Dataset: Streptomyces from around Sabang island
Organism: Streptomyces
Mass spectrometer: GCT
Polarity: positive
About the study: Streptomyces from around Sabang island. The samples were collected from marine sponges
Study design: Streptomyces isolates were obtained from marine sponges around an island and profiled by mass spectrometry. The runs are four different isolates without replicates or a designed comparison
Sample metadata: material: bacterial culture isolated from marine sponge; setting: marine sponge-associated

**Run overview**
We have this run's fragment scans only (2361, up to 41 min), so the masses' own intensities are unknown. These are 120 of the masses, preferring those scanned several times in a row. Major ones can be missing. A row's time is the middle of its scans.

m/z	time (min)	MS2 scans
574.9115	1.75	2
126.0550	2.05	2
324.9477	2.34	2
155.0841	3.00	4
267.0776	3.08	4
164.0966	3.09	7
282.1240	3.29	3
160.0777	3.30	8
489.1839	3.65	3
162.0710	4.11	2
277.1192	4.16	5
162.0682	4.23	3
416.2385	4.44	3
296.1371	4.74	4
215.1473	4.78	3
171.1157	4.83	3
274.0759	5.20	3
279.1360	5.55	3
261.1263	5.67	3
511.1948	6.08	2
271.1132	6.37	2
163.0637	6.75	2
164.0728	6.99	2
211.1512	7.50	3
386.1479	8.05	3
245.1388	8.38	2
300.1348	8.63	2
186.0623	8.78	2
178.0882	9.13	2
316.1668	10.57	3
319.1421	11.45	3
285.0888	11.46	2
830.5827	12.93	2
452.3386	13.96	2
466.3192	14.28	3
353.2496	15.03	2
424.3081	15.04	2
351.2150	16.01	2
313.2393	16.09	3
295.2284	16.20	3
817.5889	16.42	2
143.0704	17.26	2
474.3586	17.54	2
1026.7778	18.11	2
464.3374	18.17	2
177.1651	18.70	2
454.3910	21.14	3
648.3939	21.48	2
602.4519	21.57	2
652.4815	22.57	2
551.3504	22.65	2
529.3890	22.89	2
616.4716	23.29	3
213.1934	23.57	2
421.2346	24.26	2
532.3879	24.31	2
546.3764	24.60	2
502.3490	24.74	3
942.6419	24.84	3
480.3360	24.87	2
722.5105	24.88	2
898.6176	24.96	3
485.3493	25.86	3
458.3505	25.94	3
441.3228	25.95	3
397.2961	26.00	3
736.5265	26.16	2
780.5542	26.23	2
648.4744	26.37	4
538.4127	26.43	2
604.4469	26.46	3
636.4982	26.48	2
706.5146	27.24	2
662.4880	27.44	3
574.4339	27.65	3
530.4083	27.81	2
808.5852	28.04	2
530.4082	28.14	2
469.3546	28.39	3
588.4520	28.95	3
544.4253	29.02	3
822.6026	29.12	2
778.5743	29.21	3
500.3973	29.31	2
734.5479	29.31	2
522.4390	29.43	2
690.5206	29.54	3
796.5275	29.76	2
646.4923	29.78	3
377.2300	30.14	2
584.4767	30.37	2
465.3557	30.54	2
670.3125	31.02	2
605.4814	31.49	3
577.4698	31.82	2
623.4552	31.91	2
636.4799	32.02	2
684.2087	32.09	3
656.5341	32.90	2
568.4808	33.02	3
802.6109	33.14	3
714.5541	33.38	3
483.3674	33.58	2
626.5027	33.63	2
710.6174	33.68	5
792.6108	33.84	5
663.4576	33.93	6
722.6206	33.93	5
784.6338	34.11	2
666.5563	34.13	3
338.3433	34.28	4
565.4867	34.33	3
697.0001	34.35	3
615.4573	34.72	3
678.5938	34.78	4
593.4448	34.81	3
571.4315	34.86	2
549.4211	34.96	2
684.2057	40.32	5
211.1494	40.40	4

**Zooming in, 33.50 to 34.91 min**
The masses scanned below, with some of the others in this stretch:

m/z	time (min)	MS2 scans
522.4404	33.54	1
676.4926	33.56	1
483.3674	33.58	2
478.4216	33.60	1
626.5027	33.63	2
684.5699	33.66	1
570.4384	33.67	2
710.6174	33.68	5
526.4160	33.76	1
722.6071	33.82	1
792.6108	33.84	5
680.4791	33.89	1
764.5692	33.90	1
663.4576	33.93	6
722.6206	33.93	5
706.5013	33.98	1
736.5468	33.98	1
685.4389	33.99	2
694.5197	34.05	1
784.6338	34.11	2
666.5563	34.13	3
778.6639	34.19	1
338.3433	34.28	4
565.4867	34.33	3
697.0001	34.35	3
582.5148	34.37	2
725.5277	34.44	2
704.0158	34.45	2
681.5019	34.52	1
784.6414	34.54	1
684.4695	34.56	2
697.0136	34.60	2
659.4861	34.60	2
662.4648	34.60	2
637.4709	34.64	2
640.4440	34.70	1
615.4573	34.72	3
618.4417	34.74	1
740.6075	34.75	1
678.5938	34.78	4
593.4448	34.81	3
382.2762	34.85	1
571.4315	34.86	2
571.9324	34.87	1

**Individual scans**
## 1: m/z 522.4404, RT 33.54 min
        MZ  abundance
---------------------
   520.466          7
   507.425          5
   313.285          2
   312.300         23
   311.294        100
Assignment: The ion is C28H60NO7+. Some main peaks are unassigned, so the spectrum may be mixed.

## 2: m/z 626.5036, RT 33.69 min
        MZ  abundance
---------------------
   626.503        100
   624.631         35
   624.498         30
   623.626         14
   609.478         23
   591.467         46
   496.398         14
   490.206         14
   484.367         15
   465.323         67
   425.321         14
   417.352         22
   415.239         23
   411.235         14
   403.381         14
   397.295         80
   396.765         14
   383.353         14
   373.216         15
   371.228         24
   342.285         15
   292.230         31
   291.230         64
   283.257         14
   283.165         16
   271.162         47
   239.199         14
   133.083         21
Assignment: Precursor loses NH3 to 609.478, H2O + NH3 to 591.467. No formula scored well. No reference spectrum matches.

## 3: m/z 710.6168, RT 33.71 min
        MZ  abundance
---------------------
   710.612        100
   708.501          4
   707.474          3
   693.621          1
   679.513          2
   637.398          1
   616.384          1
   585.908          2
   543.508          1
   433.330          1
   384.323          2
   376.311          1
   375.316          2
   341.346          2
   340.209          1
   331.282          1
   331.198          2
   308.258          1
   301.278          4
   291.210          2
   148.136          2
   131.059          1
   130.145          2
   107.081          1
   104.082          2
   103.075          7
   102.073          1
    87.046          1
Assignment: Fragments with one fitting formula: 107.081 C3H11N2O2+, 104.082 C3H10N3O+. No formula scored well. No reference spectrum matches.

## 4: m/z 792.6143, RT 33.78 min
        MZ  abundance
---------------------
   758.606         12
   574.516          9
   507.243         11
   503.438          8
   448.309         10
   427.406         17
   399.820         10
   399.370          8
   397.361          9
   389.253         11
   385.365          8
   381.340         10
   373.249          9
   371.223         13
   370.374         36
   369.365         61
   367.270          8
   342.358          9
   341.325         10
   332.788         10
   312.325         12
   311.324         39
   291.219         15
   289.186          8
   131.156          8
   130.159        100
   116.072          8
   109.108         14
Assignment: Fragments with one fitting formula: 130.159 C8H20N+, 116.072 C5H10NO2+. No formula scored well. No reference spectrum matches.

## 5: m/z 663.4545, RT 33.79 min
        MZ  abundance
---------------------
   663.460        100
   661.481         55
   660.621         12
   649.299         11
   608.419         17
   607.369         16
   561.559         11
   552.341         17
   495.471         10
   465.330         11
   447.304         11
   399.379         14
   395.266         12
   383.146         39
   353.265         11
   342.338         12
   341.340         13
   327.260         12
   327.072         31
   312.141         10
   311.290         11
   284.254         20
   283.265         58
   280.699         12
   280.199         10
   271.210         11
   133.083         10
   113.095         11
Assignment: Tentative composition C42H64O4P+. This scan alone may not settle the call.

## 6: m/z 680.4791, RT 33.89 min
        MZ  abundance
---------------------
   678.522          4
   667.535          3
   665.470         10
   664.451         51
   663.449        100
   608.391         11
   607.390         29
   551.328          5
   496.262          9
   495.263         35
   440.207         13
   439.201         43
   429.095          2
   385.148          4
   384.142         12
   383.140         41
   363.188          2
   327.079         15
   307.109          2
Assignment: Tentative composition C42H67NO4P+. Confidence 0.80.
Peak formulas, by exact mass:
- m/z 383.140 C22H24O4P+
- m/z 439.201 C26H32O4P+
- m/z 496.262 C29H39NO4P+
- m/z 551.328 C34H48O4P+
- m/z 607.390 C38H56O4P+ (loss of C4H11N)
- m/z 608.391 C37H55NO4P+ (loss of C5H12)
- m/z 664.451 C41H63NO4P+ (loss of CH4)

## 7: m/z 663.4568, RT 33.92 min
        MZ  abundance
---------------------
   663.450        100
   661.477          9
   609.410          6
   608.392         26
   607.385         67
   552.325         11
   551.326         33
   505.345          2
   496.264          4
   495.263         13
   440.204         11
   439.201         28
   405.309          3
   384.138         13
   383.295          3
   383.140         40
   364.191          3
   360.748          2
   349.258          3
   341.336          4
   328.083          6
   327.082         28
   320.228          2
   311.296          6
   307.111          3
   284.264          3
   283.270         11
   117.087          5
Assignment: Tentative composition C42H64O4P+. This scan alone may not settle the call.

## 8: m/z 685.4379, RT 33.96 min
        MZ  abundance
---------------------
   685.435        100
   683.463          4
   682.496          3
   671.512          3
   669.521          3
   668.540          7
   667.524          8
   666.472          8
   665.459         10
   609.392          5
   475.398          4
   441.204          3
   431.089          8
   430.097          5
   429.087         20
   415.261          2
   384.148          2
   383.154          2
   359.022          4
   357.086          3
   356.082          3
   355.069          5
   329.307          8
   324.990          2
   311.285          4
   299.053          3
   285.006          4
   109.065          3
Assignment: Tentative composition C42H63NaO4P+. This ion alone may not settle the call.

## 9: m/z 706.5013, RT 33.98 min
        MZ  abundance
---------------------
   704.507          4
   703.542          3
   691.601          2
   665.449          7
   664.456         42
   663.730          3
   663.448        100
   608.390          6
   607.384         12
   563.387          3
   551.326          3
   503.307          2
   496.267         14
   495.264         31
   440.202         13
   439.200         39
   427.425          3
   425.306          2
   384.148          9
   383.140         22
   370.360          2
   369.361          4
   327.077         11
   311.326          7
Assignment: Precursor loses C3H6 to 664.456. Formula candidates: C37H73NO9P+, score 0.09. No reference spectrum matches.

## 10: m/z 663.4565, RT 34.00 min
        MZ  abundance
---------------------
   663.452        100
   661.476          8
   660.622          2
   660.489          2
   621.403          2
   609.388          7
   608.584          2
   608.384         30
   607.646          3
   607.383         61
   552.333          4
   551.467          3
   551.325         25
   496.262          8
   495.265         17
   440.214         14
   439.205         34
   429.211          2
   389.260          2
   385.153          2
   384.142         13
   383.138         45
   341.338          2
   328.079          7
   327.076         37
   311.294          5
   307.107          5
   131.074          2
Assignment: Tentative composition C42H64O4P+. This scan alone may not settle the call.

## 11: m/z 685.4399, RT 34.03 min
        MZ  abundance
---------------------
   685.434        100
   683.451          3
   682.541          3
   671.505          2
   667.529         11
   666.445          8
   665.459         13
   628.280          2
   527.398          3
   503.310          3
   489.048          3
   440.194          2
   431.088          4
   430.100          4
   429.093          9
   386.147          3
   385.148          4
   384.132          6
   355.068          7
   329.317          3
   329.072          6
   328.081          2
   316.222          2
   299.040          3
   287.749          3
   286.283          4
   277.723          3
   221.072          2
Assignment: Tentative composition C42H63NaO4P+. This ion alone may not settle the call.

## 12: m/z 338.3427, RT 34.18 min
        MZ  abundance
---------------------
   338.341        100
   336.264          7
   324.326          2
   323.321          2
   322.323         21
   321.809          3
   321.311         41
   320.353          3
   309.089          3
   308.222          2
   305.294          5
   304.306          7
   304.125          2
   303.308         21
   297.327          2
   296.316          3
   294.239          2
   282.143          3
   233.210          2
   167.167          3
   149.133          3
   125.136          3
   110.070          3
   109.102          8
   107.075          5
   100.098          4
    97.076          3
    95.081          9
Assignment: Tentative composition C22H44NO+.

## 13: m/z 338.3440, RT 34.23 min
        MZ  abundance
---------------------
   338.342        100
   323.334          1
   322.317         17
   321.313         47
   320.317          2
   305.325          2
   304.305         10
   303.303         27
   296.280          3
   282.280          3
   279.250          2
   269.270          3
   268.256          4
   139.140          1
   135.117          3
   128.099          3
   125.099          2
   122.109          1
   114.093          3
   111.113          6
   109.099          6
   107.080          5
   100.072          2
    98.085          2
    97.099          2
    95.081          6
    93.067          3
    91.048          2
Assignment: The ion is C22H44NO+.

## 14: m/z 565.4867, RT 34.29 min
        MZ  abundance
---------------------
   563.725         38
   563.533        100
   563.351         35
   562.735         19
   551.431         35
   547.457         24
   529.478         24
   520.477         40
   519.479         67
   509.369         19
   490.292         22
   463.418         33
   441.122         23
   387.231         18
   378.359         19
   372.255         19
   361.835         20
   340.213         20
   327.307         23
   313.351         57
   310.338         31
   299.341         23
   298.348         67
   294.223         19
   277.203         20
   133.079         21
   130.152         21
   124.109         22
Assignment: Tentative composition C35H65O5+. This scan alone may not settle the call.

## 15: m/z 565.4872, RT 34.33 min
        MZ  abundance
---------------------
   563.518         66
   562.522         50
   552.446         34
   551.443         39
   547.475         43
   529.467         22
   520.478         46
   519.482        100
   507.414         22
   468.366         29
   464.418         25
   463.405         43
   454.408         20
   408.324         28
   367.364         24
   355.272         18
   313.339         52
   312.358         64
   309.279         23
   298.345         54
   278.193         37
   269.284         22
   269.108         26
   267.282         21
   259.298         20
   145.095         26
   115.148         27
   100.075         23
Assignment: Tentative composition C35H65O5+. This scan alone may not settle the call.

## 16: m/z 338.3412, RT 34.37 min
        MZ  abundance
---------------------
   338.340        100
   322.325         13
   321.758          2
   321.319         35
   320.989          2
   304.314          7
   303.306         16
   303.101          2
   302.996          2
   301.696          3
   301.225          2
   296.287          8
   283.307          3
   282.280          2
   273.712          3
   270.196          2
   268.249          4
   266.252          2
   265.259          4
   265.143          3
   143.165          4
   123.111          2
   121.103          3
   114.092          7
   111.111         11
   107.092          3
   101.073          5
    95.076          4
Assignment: The ion is C22H44NO+. This scan alone may not settle the call.

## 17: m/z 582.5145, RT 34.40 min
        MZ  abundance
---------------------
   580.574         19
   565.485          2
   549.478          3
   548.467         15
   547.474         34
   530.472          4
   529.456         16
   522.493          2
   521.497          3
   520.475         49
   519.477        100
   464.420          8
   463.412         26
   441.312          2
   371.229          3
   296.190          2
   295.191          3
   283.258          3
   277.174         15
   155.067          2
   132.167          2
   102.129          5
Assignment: The ion is C35H68NO5+. This scan alone may not settle the call. Confidence 0.92.
Peak formulas, by exact mass:
- m/z 463.412 C30H55O3+
- m/z 519.477 C34H63O3+ (loss of CH5NO2)
- m/z 520.475 C33H62NO3+ (loss of C2H6O2)
- m/z 547.474 C35H63O4+ (loss of H2O + NH3)
- m/z 548.467 C34H62NO4+

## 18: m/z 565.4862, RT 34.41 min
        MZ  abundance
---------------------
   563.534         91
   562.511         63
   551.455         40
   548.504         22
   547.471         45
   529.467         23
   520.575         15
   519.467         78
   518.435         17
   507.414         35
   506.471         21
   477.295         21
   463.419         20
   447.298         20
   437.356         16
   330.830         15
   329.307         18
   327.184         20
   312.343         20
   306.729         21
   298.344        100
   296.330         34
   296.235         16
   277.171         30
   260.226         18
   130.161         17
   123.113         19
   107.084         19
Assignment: Tentative composition C35H65O5+.

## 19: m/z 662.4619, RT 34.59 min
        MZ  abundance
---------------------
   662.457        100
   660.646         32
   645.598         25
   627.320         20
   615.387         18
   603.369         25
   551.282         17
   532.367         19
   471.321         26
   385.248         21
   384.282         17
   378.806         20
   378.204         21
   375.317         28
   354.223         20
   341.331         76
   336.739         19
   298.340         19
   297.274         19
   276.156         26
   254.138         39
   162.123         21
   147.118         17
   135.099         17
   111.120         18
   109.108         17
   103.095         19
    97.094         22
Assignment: Fragments with one fitting formula: 162.123 C6H16N3O2+, 147.118 C11H15+. No formula scored well. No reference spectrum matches.

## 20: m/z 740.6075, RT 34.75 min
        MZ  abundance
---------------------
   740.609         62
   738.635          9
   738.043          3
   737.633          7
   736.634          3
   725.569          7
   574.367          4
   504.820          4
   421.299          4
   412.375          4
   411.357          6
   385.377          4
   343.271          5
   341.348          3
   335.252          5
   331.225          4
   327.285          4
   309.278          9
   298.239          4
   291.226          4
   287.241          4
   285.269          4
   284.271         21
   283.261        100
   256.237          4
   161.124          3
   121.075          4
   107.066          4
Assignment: Tentative composition C43H82NO8+.

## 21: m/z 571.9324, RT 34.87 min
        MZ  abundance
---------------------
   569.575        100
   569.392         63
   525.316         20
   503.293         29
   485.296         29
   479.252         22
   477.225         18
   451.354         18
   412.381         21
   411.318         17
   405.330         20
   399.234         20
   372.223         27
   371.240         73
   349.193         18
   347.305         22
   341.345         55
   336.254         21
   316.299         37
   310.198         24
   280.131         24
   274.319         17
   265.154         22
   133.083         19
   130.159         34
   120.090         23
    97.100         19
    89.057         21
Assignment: Fragments with one fitting formula: 130.159 C8H20N+, 97.100 C7H13+. No formula scored well. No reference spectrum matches.

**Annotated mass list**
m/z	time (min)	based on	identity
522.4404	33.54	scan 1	probably C28H60NO7+ (the spectrum may be mixed)
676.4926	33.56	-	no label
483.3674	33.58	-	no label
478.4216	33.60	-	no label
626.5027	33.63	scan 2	no label
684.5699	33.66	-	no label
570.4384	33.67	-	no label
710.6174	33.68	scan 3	no label
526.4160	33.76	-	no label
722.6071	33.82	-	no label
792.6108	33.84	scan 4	no label
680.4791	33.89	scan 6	tentatively C42H67NO4P+
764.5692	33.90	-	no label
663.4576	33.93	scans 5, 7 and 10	tentatively C42H64O4P+
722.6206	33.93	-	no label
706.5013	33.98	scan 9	no label
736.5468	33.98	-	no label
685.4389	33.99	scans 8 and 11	tentatively C42H63NaO4P+
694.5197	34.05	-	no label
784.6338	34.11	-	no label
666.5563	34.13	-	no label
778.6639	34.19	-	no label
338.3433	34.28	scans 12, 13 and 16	tentatively C22H44NO+
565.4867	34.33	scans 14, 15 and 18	tentatively C35H65O5+
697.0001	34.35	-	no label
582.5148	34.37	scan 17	probably C35H68NO5+
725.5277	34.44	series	likely an ethoxylated polymer, in a series 44.026 Da apart in neutral mass
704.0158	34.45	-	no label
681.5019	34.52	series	likely an ethoxylated polymer, in a series 44.026 Da apart in neutral mass
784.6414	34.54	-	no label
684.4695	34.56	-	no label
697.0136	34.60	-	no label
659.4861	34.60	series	likely an ethoxylated polymer, in a series 44.026 Da apart in neutral mass
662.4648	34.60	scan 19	no label
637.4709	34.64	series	likely an ethoxylated polymer, in a series 44.026 Da apart in neutral mass
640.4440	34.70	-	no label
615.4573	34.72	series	likely an ethoxylated polymer, in a series 44.026 Da apart in neutral mass
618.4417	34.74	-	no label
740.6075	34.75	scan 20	tentatively C43H82NO8+
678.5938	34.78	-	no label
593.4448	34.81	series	likely an ethoxylated polymer, in a series 44.026 Da apart in neutral mass
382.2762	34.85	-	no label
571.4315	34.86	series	likely an ethoxylated polymer, in a series 44.026 Da apart in neutral mass
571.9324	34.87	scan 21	no label